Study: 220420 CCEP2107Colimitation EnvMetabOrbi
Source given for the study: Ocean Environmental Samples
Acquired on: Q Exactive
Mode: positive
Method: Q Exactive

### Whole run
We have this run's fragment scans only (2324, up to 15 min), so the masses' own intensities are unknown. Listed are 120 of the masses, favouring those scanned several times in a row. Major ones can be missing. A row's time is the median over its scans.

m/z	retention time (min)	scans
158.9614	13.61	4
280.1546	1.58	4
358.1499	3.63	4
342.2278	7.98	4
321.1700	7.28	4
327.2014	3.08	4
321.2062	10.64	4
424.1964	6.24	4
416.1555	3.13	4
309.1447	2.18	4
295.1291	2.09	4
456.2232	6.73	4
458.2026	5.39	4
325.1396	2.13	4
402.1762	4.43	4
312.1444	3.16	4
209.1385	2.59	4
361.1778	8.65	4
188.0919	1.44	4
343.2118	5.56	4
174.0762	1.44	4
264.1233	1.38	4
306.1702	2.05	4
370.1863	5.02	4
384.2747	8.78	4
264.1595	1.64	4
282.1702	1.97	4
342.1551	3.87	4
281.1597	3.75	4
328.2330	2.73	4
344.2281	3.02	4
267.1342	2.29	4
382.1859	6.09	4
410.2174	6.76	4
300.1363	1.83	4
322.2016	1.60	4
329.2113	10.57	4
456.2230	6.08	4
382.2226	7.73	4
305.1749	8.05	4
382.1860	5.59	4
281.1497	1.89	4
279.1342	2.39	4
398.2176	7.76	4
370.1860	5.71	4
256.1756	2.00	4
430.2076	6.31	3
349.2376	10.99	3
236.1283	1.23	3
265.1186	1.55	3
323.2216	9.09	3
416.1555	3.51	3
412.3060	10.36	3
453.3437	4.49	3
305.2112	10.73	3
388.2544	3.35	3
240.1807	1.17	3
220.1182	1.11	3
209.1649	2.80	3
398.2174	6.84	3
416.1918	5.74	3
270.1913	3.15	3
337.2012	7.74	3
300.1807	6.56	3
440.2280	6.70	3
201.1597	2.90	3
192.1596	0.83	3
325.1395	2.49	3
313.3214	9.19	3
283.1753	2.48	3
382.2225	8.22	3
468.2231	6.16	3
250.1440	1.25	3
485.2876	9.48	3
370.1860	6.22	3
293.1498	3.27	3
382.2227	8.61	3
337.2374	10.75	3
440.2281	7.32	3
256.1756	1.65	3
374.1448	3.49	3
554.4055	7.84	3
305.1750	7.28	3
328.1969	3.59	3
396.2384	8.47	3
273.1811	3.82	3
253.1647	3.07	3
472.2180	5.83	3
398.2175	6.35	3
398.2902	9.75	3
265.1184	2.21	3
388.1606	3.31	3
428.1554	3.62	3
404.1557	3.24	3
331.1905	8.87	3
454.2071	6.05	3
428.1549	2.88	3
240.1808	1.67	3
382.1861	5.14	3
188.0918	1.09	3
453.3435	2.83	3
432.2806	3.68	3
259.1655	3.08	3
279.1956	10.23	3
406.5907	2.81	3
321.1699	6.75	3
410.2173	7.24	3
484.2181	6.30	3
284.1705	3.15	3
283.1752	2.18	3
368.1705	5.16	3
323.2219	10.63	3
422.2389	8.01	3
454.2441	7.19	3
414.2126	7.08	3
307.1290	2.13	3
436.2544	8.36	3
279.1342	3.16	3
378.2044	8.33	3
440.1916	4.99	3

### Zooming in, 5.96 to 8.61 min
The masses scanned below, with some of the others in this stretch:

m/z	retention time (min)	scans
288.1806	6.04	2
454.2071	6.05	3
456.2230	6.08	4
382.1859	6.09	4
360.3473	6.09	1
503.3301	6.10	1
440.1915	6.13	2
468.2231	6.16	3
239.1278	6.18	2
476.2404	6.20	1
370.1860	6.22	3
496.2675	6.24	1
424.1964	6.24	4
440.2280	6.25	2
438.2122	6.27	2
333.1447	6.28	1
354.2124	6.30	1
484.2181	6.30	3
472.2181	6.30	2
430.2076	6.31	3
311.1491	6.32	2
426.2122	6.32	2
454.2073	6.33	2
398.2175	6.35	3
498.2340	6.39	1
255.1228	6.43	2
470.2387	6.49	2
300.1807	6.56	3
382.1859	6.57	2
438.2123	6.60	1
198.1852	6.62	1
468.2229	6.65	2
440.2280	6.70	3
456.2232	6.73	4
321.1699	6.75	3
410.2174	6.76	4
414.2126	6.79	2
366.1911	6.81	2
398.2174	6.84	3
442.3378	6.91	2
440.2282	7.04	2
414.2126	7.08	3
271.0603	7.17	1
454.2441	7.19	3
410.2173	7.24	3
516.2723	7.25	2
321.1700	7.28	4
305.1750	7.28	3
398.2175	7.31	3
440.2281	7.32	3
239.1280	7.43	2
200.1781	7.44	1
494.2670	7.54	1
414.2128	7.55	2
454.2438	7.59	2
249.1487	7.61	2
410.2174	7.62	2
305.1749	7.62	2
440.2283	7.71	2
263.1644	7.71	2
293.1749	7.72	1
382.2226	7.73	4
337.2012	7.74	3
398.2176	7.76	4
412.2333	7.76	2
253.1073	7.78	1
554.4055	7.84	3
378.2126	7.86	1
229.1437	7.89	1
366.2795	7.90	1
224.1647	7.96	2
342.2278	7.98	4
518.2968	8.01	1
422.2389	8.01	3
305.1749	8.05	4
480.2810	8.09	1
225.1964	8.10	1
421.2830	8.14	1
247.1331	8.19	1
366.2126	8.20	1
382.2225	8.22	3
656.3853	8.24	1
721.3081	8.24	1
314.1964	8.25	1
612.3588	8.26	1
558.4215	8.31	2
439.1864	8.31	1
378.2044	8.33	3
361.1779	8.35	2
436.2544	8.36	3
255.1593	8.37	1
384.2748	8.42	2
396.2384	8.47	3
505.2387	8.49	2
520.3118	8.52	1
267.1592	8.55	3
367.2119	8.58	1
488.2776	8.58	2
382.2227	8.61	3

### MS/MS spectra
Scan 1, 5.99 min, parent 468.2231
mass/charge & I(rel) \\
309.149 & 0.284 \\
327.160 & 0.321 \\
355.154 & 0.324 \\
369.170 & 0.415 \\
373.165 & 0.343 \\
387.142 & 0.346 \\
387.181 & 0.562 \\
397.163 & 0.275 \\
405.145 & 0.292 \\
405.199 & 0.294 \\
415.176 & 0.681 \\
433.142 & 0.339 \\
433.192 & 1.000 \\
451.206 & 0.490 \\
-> Composition C23H34NO9+; not identified further. Estimated probability 0.99.
Peaks:
- 415.176 C23H27O7+ (2 H2O + NH3 lost)
- 405.199 C18H31NO9+•
- 387.181 C22H27O6+
- 373.165 C21H25O6+
- 369.170 C22H25O5+
- 355.154 C21H23O5+
- 327.160 C20H23O4+
- 309.149 C20H21O3+

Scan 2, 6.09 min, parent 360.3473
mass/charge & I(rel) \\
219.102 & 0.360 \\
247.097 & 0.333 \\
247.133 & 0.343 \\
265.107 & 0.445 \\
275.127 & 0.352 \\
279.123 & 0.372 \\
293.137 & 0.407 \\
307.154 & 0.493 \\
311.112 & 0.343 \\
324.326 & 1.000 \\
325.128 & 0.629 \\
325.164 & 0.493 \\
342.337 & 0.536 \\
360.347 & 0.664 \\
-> Ion C21H46NO3+, likely [M+H]+ of C21H45NO3; structure open. Much of the strong signal is not assigned to this ion.

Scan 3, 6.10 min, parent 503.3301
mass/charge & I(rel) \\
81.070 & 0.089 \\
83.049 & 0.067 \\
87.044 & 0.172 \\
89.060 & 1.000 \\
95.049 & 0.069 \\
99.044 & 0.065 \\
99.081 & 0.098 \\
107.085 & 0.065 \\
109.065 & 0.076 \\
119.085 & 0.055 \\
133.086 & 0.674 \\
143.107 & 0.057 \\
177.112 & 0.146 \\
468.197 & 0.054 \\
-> By mass alone: 143.107 C8H15O2+, 119.085 C9H11+, 109.065 C7H9O+, 107.085 C8H11+, 99.081 C6H11O+, 99.044 C5H7O2+, 95.049 C6H7O+, 89.060 C4H9O2+, 87.044 C4H7O2+, 83.049 C5H7O+, 81.070 C6H9+.

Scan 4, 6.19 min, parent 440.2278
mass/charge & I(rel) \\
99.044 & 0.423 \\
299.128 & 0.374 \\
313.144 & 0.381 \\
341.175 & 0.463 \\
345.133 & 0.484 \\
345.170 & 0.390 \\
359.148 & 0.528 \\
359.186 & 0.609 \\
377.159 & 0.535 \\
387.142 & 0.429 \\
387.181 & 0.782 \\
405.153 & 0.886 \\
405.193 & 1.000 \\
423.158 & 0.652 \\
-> Ion C22H34NO8+, likely [M+NH4]+ of C22H30O8; structure open. Estimated probability 0.93.
Peaks:
- 387.181 C22H27O6+ (2 H2O + NH3 lost)
- 377.159 C20H25O7+
- 359.186 C21H27O5+
- 359.148 C20H23O6+
- 345.170 C20H25O5+
- 345.133 C19H21O6+
- 341.175 C21H25O4+
- 313.144 C19H21O4+
- 99.044 C5H7O2+

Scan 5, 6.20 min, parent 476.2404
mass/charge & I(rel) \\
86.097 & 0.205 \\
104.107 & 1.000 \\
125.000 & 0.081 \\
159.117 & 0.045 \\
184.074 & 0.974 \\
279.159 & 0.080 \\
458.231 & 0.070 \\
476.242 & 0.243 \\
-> Tentatively the lipid LPC 14:4;O (C22H38NO8P, [M+H]+). Estimated probability 0.55.
Peaks:
- 476.242 C22H39NO8P+ precursor
- 458.231 C22H37NO7P+ (H2O lost)
- 279.159 C16H23O4+ (C6H16NO4P lost)
- 184.074 C5H15NO4P+
- 159.117 C12H15+
- 125.000 C2H6O4P+
- 104.107 C5H14NO+
- 86.097 C5H12N+

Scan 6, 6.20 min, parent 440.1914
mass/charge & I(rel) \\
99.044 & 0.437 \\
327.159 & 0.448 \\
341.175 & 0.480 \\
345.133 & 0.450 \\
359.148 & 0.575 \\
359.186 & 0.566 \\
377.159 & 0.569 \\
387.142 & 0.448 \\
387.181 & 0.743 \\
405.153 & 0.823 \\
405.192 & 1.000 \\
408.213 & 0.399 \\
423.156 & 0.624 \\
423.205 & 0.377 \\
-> Ion C21H30NO9+, likely [M+NH4]+ of C21H26O9; structure open. This scan alone may not settle the call. Estimated probability 0.90.
Peaks:
- 377.159 C20H25O7+ (CH5NO2 lost)
- 359.148 C20H23O6+
- 345.133 C19H21O6+
- 327.159 C20H23O4+
- 99.044 C5H7O2+

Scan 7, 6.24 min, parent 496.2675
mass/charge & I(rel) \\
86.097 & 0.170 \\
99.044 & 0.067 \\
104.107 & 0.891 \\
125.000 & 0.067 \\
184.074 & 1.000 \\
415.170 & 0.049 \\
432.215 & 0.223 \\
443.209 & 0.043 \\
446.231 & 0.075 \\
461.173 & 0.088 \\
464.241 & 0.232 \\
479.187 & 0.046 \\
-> Losses from the precursor: CH4O to 464.241. Ranked ion formulas (unconfirmed): C22H43NO9P+, score 0.70; C27H39NNaO6+, score 0.09. If right, neutral C22H42NO9P, [M+H]+. Under C22H43NO9P+: fragment formulas: 464.241 C21H39NO8P+, 446.231 C21H37NO7P+, 432.215 C20H35NO7P+, 184.074 C5H15NO4P+, 125.000 C2H6O4P+, 104.107 C5H14NO+, 99.044 C5H7O2+, 86.097 C5H12N+.

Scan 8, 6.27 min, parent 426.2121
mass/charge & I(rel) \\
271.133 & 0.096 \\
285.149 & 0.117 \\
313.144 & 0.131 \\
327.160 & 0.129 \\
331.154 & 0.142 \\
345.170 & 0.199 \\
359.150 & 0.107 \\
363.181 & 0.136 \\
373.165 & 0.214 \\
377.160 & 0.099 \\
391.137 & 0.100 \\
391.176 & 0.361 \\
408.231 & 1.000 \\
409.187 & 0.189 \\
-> Ion C21H32NO8+, likely [M+NH4]+ of C21H28O8; structure open. Estimated probability 0.99.
Peaks:
- 409.187 C21H29O8+ (NH3 lost)
- 391.176 C21H27O7+ (H2O + NH3 lost)
- 377.160 C20H25O7+
- 373.165 C21H25O6+ (2 H2O + NH3 lost)
- 363.181 C20H27O6+ (CH5NO2 lost)
- 359.150 C20H23O6+
- 345.170 C20H25O5+
- 331.154 C19H23O5+
- 327.160 C20H23O4+
- 313.144 C19H21O4+
- 285.149 C18H21O3+

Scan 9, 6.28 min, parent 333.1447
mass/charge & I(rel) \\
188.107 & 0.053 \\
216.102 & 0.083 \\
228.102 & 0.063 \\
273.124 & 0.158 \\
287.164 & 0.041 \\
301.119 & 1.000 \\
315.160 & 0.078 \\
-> Ion C17H21N2O5+, likely [M+H]+ of C17H20N2O5; structure open. Estimated probability 0.85.
Peaks:
- 301.119 C16H17N2O4+ (CH4O lost)
- 273.124 C15H17N2O3+ (C2H4O2 lost)
- 228.102 C14H14NO2+ (C3H7NO3 lost)
- 216.102 C13H14NO2+ (C4H7NO3 lost)
- 188.107 C12H14NO+ (C5H7NO4 lost)

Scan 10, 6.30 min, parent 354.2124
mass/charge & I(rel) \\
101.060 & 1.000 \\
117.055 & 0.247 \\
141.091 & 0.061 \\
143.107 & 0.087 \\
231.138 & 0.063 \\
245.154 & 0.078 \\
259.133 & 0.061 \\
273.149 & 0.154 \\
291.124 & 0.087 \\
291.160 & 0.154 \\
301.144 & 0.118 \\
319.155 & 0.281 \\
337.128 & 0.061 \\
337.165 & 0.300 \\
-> Ion C15H32NO8+, likely [M+NH4]+ of C15H28O8; structure open. This scan alone may not settle the call. Estimated probability 0.90.
Peaks:
- 143.107 C8H15O2+
- 141.091 C8H13O2+
- 117.055 C5H9O3+
- 101.060 C5H9O2+

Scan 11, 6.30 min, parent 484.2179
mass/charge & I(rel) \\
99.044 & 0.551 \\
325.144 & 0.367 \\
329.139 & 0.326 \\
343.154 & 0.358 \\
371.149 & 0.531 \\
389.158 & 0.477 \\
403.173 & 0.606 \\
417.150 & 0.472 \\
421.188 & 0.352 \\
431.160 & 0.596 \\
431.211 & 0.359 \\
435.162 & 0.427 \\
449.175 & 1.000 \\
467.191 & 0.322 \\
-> Composition C23H34NO10+; not identified further. This scan alone may not settle the call.

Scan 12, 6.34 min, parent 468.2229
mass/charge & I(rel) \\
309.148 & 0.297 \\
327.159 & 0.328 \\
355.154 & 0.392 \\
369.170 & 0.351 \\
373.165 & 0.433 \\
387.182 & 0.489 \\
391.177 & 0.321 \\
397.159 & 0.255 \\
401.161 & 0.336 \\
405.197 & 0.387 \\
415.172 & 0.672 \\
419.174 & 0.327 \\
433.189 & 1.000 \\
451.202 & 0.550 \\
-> Ion C23H34NO9+, likely [M+NH4]+ of C23H30O9; structure open. Estimated probability 0.94.
Peaks:
- 401.161 C22H25O7+
- 373.165 C21H25O6+
- 369.170 C22H25O5+
- 355.154 C21H23O5+
- 327.159 C20H23O4+
- 309.148 C20H21O3+

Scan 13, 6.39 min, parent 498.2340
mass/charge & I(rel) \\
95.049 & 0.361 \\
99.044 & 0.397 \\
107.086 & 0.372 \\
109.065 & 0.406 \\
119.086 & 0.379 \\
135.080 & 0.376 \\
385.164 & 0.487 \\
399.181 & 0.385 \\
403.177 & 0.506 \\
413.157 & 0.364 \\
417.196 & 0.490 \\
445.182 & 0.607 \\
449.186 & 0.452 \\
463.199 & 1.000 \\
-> Composition C24H36NO10+; not identified further. Estimated probability 0.99.
Peaks:
- 399.181 C23H27O6+
- 385.164 C22H25O6+
- 135.080 C9H11O+
- 119.086 C9H11+
- 109.065 C7H9O+
- 107.086 C8H11+
- 99.044 C5H7O2+
- 95.049 C6H7O+

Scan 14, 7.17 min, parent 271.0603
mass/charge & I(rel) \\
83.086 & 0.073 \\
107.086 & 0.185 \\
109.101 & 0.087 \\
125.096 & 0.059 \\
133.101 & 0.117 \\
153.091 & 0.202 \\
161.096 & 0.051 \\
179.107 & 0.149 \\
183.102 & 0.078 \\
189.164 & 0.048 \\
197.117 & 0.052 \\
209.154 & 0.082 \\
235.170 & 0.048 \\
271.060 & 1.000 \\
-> Unassigned.

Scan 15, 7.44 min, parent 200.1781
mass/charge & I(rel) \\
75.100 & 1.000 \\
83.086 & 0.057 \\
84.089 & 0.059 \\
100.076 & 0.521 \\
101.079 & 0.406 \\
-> Unassigned.

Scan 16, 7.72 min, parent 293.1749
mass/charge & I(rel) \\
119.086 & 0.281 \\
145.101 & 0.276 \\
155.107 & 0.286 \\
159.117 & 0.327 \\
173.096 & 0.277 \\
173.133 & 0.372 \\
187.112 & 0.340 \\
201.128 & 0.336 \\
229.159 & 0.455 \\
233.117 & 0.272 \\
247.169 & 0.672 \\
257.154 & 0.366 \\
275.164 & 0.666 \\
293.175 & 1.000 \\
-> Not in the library, but it fragments like Damsin (C=C1C(=O)OC2C1CCC(C)C1CCC(=O)C12C) offset by +44.0262 = +C2H4O. Formula C17H24O4, [M+H]+. The scaffold is a hypothesis.
Peaks:
- 293.175 C17H25O4+ precursor
- 275.164 C17H23O3+ (H2O lost)
- 257.154 C17H21O2+ (2 H2O lost)
- 247.169 C16H23O2+ (CH2O2 lost)
- 233.117 C14H17O3+ (C3H8O lost)
- 229.159 C16H21O+ (CH2O2 + H2O lost)
- 201.128 C14H17O+ (C3H8O3 lost)
- 187.112 C13H15O+ (C4H10O3 lost)
- 173.096 C12H13O+ (C5H12O3 lost)
- 159.117 C12H15+ (C5H10O4 lost)
- 145.101 C11H13+ (C6H12O4 lost)
- 119.086 C9H11+ (C8H14O4 lost)

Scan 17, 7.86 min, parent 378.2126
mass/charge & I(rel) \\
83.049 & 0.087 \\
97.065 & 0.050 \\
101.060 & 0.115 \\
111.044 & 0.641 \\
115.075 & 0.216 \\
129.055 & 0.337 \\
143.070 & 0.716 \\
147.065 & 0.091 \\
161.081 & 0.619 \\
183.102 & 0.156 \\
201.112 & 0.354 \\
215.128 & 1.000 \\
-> Ion C17H32NO8+, likely [M+NH4]+ of C17H28O8; structure open. Estimated probability 1.00. Class: Carboxylic acids and derivatives.
Peaks:
- 215.128 C11H19O4+ (C6H13NO4 lost)
- 201.112 C10H17O4+ (C7H15NO4 lost)
- 183.102 C10H15O3+ (C7H17NO5 lost)
- 161.081 C7H13O4+
- 147.065 C6H11O4+
- 143.070 C7H11O3+
- 129.055 C6H9O3+
- 115.075 C6H11O2+
- 111.044 C6H7O2+
- 101.060 C5H9O2+
- 97.065 C6H9O+
- 83.049 C5H7O+
Possible structures for C17H28O8 [M+NH4]+ (probability):
- COC(=O)CCCCC(=O)OCCCCOC(=O)CCCCC(=O)O (in silico) (7%)
- O=C(O)CCCCCC(=O)OCCCCOC(=O)CCCCC(=O)O (in silico) (4%)
- none of these (89%)

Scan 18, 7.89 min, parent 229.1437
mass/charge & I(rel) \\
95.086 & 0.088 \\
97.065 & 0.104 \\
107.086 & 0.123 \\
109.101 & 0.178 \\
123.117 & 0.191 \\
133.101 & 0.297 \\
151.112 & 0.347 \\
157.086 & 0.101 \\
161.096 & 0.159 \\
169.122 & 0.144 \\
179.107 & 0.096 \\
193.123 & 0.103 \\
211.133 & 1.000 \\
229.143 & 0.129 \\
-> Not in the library, but it fragments like 3-Butylidene-6,7-dihydroxy-4,5,6,7-tetrahydro-2-benzofuran-1(3H)-one (CCC=Cc1oc(O)c2c1CCC(O)C2O) offset by +4.0313 = +H4. Likely C12H20O4, observed as [M+H]+. The formula is firmer than the structure.
Peaks:
- 229.143 C12H21O4+ precursor
- 211.133 C12H19O3+ (H2O lost)
- 193.123 C12H17O2+ (2 H2O lost)
- 179.107 C11H15O2+
- 169.122 C10H17O2+ (C2H4O2 lost)
- 161.096 C11H13O+
- 151.112 C10H15O+ (C2H6O3 lost)
- 123.117 C9H15+ (C3H6O4 lost)
- 109.101 C8H13+ (C4H8O4 lost)
- 107.086 C8H11+ (C4H10O4 lost)
- 95.086 C7H11+ (C5H10O4 lost)

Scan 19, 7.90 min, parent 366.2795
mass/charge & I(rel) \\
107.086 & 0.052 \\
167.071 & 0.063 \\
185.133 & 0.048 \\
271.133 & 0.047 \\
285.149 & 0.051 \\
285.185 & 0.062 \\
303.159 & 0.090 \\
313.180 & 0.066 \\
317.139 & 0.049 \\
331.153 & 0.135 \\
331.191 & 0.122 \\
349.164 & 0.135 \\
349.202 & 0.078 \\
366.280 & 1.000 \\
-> By mass alone: 107.086 C8H11+.

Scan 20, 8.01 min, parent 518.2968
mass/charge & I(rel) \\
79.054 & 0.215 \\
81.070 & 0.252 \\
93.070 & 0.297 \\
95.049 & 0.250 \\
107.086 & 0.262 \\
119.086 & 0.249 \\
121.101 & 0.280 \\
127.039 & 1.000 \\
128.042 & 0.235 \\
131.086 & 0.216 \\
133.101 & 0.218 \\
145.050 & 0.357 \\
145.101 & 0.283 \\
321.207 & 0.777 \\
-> Ion C25H44NO10+, likely [M+NH4]+ of C25H40O10; structure open. Estimated probability 0.95.
Peaks:
- 321.207 C19H29O4+ (C6H15NO6 lost)
- 145.101 C11H13+
- 145.050 C6H9O4+
- 131.086 C10H11+
- 127.039 C6H7O3+
- 121.101 C9H13+
- 119.086 C9H11+
- 107.086 C8H11+
- 95.049 C6H7O+
- 93.070 C7H9+
- 81.070 C6H9+
- 79.054 C6H7+

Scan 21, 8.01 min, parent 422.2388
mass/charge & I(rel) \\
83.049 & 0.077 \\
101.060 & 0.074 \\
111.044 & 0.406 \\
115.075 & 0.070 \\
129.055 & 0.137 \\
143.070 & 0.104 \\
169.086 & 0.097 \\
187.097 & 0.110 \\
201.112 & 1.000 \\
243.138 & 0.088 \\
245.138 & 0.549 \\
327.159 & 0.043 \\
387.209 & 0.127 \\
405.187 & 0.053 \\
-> Ion C19H36NO9+, likely [M+NH4]+ of C19H32O9; structure open. Estimated probability 0.95.
Peaks:
- 245.138 C12H21O5+ (C7H15NO4 lost)
- 243.138 C16H19O2+
- 201.112 C10H17O4+
- 187.097 C9H15O4+
- 169.086 C9H13O3+
- 143.070 C7H11O3+
- 129.055 C6H9O3+
- 115.075 C6H11O2+
- 111.044 C6H7O2+
- 101.060 C5H9O2+
- 83.049 C5H7O+

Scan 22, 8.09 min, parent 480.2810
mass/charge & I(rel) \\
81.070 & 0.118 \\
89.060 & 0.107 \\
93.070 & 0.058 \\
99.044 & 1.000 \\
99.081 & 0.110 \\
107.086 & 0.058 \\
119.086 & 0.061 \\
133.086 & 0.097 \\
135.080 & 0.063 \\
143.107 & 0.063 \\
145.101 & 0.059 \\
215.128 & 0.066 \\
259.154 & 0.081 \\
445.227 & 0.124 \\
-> Ion C22H42NO10+, likely [M+NH4]+ of C22H38O10; structure open. Estimated probability 0.94.
Peaks:
- 259.154 C13H23O5+
- 215.128 C11H19O4+
- 145.101 C11H13+
- 143.107 C8H15O2+
- 135.080 C9H11O+
- 119.086 C9H11+
- 107.086 C8H11+
- 99.081 C6H11O+
- 99.044 C5H7O2+
- 93.070 C7H9+
- 89.060 C4H9O2+
- 81.070 C6H9+

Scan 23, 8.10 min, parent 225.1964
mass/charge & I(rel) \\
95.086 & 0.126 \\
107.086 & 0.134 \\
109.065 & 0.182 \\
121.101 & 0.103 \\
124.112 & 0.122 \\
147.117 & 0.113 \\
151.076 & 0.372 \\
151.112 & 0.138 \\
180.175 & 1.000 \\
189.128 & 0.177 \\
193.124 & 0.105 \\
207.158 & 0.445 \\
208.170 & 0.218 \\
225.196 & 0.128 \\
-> Composition C13H25N2O+; not identified further. Estimated probability 0.98.
Peaks:
- 225.196 C13H25N2O+ precursor
- 208.170 C13H22NO+ (NH3 lost)
- 180.175 C12H22N+ (CH3NO lost)
- 151.112 C10H15O+ (C3H10N2 lost)
- 147.117 C11H15+
- 124.112 C8H14N+ (C5H11NO lost)
- 121.101 C9H13+ (C4H12N2O lost)
- 109.065 C7H9O+ (C6H16N2 lost)
- 107.086 C8H11+ (C5H14N2O lost)
- 95.086 C7H11+ (C6H14N2O lost)

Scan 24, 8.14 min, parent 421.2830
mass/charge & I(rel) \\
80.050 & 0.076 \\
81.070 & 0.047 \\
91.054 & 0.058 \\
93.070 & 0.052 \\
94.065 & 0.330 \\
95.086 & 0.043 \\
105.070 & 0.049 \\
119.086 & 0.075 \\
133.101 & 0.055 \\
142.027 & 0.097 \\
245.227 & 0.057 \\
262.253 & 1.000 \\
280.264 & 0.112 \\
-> Ion C20H42N2O5P+, likely [M+H]+ of C20H41N2O5P; structure open. Estimated probability 0.98.
Peaks:
- 280.264 C18H34NO+ (C2H8NO4P lost)
- 262.253 C18H32N+
- 245.227 C18H29+
- 142.027 C2H9NO4P+
- 119.086 C9H11+
- 105.070 C8H9+
- 95.086 C7H11+
- 94.065 C6H8N+
- 93.070 C7H9+
- 91.054 C7H7+
- 81.070 C6H9+
- 80.050 C5H6N+
Possible structures for C20H41N2O5P [M+H]+ (probability):
- CCCCCCCCCC=CCCC=CC(O)C(N)COP(=O)(O)OCCN (in silico) (16%)
- none of these (84%)

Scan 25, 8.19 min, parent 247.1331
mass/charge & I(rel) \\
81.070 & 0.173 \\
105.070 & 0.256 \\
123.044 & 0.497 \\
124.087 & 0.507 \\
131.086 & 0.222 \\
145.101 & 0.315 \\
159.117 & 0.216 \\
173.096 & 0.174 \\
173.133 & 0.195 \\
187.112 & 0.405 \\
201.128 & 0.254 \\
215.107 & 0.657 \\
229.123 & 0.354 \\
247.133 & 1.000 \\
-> Composition C15H19O3+; not identified further. Estimated probability 1.00.
Peaks:
- 247.133 C15H19O3+ precursor
- 229.123 C15H17O2+ (H2O lost)
- 215.107 C14H15O2+ (CH4O lost)
- 201.128 C14H17O+ (CH2O2 lost)
- 187.112 C13H15O+ (C2H4O2 lost)
- 173.133 C13H17+ (C2H2O3 lost)
- 173.096 C12H13O+ (C3H6O2 lost)
- 159.117 C12H15+ (C3H4O3 lost)
- 145.101 C11H13+ (C4H6O3 lost)
- 131.086 C10H11+ (C5H8O3 lost)
- 123.044 C7H7O2+ (C8H12O lost)
- 105.070 C8H9+ (C7H10O3 lost)
- 81.070 C6H9+ (C9H10O3 lost)

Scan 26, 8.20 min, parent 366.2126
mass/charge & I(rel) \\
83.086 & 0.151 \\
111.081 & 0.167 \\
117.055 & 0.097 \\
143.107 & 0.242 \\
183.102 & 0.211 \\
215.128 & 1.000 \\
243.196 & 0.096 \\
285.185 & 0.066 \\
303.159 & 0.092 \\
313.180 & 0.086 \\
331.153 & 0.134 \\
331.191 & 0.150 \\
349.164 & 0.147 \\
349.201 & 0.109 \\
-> Ion C16H32NO8+, likely [M+NH4]+ of C16H28O8; structure open. Estimated probability 0.91.
Peaks:
- 243.196 C14H27O3+ (C2H5NO5 lost)
- 215.128 C11H19O4+ (C5H13NO4 lost)
- 183.102 C10H15O3+
- 143.107 C8H15O2+
- 117.055 C5H9O3+
- 111.081 C7H11O+
- 83.086 C6H11+

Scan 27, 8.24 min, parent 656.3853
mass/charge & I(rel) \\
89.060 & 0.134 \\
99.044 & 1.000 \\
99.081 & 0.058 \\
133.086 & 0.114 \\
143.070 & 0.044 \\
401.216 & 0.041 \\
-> Ion C30H58NO14+, likely [M+NH4]+ of C30H54O14; structure open. Estimated probability 0.99. Class: Carboxylic acids and derivatives.
Peaks:
- 143.070 C7H11O3+
- 99.081 C6H11O+
- 99.044 C5H7O2+
- 89.060 C4H9O2+

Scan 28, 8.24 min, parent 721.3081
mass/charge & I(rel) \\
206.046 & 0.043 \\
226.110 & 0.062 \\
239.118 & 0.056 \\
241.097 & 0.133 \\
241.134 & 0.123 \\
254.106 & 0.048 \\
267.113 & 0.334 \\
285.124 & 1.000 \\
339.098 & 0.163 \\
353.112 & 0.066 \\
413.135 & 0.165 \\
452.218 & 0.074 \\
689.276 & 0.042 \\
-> Ranked ion formulas (unconfirmed): C38H49N4O6S2+, score 0.14.

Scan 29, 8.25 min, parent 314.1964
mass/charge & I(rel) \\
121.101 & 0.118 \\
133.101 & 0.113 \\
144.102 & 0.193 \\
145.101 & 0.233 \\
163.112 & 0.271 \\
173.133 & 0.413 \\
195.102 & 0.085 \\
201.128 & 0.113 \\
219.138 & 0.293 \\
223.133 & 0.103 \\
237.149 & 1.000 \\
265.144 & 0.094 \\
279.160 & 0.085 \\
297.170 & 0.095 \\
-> Composition C16H28NO5+; not identified further. Estimated probability 1.00.
Peaks:
- 297.170 C16H25O5+ (NH3 lost)
- 279.160 C16H23O4+ (H2O + NH3 lost)
- 265.144 C15H21O4+
- 237.149 C14H21O3+ (C2H7NO2 lost)
- 223.133 C13H19O3+ (C3H9NO2 lost)
- 219.138 C14H19O2+
- 201.128 C14H17O+
- 195.102 C11H15O3+ (C5H13NO2 lost)
- 173.133 C13H17+
- 163.112 C11H15O+ (C5H13NO4 lost)
- 145.101 C11H13+
- 121.101 C9H13+ (C7H15NO5 lost)

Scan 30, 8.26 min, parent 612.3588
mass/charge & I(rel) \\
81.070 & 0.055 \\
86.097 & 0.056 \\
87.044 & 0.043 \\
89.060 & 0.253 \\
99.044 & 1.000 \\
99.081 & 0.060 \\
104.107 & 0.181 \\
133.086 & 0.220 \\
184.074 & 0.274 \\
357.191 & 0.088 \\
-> Ion C28H54NO13+, likely [M+NH4]+ of C28H50O13; structure open. Estimated probability 0.96.
Peaks:
- 99.081 C6H11O+
- 99.044 C5H7O2+
- 89.060 C4H9O2+
- 87.044 C4H7O2+
- 81.070 C6H9+

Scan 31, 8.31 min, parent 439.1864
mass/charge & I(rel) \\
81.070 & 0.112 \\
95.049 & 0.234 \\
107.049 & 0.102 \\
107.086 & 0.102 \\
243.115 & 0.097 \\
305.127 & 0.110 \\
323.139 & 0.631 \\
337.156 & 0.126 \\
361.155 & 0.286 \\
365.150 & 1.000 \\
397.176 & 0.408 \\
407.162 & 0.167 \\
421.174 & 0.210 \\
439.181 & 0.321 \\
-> Ion C24H27N2O6+, likely [M+H]+ of C24H26N2O6; structure open. Estimated probability 0.90.
Peaks:
- 397.176 C22H25N2O5+ (C2H2O lost)
- 365.150 C21H21N2O4+ (C3H6O2 lost)
- 361.155 C22H21N2O3+ (C2H6O3 lost)
- 323.139 C19H19N2O3+ (C5H8O3 lost)
- 107.086 C8H11+
- 107.049 C7H7O+
- 95.049 C6H7O+
- 81.070 C6H9+

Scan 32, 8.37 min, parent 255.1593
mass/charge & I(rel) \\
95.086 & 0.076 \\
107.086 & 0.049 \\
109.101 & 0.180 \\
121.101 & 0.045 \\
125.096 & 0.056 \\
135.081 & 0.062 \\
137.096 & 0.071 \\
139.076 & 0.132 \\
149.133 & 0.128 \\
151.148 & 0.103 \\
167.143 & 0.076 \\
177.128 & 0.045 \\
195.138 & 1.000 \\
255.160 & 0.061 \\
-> Ion C14H23O4+, likely [M+H]+ of C14H22O4; structure open. Estimated probability 0.89.
Peaks:
- 255.160 C14H23O4+ precursor
- 195.138 C12H19O2+ (C2H4O2 lost)
- 177.128 C12H17O+ (C2H6O3 lost)
- 167.143 C11H19O+ (C3H4O3 lost)
- 151.148 C11H19+ (C3H4O4 lost)
- 149.133 C11H17+ (C3H6O4 lost)
- 139.076 C8H11O2+ (C6H12O2 lost)
- 137.096 C9H13O+ (C5H10O3 lost)
- 135.081 C9H11O+ (C5H12O3 lost)
- 125.096 C8H13O+ (C6H10O3 lost)
- 121.101 C9H13+ (C5H10O4 lost)
- 109.101 C8H13+ (C6H10O4 lost)
- 107.086 C8H11+ (C6H12O4 lost)
- 95.086 C7H11+ (C7H12O4 lost)

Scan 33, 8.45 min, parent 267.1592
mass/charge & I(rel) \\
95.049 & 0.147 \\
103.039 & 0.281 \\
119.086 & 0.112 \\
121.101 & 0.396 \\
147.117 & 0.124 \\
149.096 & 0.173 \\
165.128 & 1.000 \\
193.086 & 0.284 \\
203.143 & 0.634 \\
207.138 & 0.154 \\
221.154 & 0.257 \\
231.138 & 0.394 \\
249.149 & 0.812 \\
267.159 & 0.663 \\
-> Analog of parthenolide (C=C1C(=O)OC2C1CCC(C)=CCCC1(C)OC21); mass difference +18.0106, +H2O. Ion formula C15H23O4+. The formula is firmer than the structure.
Peaks:
- 267.159 C15H23O4+ precursor
- 249.149 C15H21O3+ (H2O lost)
- 231.138 C15H19O2+ (2 H2O lost)
- 221.154 C14H21O2+ (CH2O2 lost)
- 207.138 C13H19O2+ (C2H4O2 lost)
- 203.143 C14H19O+ (CH2O2 + H2O lost)
- 193.086 C11H13O3+ (C4H10O lost)
- 165.128 C11H17O+ (C4H6O3 lost)
- 149.096 C10H13O+ (C5H10O3 lost)
- 147.117 C11H15+ (C4H8O4 lost)
- 121.101 C9H13+ (C6H10O4 lost)
- 119.086 C9H11+ (C6H12O4 lost)

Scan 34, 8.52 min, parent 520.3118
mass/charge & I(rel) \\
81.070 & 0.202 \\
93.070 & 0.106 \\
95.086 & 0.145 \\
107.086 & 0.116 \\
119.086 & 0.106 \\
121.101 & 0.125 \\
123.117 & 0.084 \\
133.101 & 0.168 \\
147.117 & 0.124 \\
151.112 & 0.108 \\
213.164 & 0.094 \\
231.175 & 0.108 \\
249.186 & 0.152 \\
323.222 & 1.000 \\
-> Ion C25H46NO10+, likely [M+NH4]+ of C25H42O10; structure open. Estimated probability 0.99.
Peaks:
- 323.222 C19H31O4+ (C6H15NO6 lost)
- 249.186 C16H25O2+
- 231.175 C16H23O+
- 213.164 C16H21+
- 151.112 C10H15O+
- 147.117 C11H15+
- 123.117 C9H15+
- 121.101 C9H13+
- 119.086 C9H11+
- 107.086 C8H11+
- 95.086 C7H11+
- 93.070 C7H9+
- 81.070 C6H9+

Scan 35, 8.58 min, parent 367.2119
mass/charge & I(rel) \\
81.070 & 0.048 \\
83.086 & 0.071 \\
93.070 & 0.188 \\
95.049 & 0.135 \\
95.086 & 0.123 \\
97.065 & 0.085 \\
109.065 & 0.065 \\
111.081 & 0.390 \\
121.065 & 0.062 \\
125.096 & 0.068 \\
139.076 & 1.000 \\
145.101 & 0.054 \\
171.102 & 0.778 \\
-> Composition C20H31O6+; not identified further. Estimated probability 1.00.
Peaks:
- 171.102 C9H15O3+ (C11H16O3 lost)
- 145.101 C11H13+
- 139.076 C8H11O2+
- 125.096 C8H13O+
- 121.065 C8H9O+
- 111.081 C7H11O+
- 109.065 C7H9O+
- 97.065 C6H9O+
- 95.086 C7H11+
- 95.049 C6H7O+
- 93.070 C7H9+
- 83.086 C6H11+
- 81.070 C6H9+

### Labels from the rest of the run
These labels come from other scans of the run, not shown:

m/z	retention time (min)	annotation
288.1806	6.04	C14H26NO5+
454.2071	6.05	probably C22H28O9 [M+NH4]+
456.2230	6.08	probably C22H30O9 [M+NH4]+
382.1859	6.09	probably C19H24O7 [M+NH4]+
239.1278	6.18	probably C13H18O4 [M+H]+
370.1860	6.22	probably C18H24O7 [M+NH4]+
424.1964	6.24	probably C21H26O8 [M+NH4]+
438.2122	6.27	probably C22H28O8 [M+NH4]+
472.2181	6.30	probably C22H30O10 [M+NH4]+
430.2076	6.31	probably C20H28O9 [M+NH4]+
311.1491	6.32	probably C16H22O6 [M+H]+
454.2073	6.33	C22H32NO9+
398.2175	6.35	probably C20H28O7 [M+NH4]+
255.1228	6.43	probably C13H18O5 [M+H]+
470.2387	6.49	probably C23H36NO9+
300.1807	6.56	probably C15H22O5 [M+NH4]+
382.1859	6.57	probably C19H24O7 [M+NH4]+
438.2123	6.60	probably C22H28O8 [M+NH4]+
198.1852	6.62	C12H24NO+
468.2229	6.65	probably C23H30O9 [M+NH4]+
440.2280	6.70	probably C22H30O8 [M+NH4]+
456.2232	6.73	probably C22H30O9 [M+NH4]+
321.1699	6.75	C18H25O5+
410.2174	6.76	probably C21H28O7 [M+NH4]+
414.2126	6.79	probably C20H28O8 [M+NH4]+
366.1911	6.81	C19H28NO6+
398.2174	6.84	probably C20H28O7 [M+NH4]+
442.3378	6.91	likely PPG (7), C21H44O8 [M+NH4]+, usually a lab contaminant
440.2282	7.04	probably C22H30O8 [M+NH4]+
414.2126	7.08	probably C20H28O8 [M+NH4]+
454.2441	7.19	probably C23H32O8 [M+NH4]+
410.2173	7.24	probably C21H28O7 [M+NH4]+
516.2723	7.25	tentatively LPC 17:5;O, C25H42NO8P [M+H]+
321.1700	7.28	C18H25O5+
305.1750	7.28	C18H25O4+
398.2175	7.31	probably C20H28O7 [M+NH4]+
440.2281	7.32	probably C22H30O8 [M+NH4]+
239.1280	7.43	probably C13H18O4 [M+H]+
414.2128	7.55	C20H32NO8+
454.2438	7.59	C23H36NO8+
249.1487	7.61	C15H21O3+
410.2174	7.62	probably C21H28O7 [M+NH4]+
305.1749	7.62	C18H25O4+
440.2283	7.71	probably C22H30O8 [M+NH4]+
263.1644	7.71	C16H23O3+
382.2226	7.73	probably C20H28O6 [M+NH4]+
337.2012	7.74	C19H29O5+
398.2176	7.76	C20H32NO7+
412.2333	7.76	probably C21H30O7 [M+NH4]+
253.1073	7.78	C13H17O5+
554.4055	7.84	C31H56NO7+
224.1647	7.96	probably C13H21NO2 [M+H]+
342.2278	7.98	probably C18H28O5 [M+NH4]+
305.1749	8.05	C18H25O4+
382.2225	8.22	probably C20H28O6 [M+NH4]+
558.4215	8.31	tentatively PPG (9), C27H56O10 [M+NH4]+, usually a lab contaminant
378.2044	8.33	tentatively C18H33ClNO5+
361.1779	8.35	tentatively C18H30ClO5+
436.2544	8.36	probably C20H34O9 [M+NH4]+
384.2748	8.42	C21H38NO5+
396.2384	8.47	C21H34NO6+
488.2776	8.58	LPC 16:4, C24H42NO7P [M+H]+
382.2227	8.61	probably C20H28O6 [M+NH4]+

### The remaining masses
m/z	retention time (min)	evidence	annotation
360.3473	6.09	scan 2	probably C21H45NO3 [M+H]+ (the spectrum may be mixed)
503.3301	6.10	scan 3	unknown
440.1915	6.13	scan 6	probably C21H26O9 [M+NH4]+
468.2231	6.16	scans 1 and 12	probably C23H30O9 [M+NH4]+
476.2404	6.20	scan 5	tentatively LPC 14:4;O, C22H38NO8P [M+H]+
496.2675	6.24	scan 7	unknown
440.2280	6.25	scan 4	probably C22H30O8 [M+NH4]+
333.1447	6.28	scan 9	probably C17H20N2O5 [M+H]+
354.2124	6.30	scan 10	probably C15H28O8 [M+NH4]+
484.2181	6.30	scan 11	probably C23H34NO10+
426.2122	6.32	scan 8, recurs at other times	probably C21H28O8 [M+NH4]+ (perhaps background, or a peak's tail)
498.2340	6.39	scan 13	C24H36NO10+
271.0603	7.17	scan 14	unknown
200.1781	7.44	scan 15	unknown
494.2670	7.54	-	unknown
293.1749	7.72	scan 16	probably C17H24O4 [M+H]+
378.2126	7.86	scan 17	probably C17H28O8 [M+NH4]+
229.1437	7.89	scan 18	probably C12H20O4 [M+H]+
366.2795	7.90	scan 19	unknown
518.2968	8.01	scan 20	probably C25H40O10 [M+NH4]+
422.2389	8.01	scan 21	probably C19H32O9 [M+NH4]+
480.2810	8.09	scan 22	probably C22H38O10 [M+NH4]+
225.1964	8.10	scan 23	C13H25N2O+
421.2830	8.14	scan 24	probably C20H41N2O5P [M+H]+
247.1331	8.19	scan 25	C15H19O3+
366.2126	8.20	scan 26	probably C16H28O8 [M+NH4]+
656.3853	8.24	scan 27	probably C30H54O14 [M+NH4]+
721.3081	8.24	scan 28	unknown
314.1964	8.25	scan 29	C16H28NO5+
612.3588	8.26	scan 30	probably C28H50O13 [M+NH4]+
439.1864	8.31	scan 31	probably C24H26N2O6 [M+H]+
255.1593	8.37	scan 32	probably C14H22O4 [M+H]+
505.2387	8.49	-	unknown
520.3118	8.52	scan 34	probably C25H42O10 [M+NH4]+
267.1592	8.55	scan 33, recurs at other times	C15H23O4+ (perhaps background, or a peak's tail)
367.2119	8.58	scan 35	C20H31O6+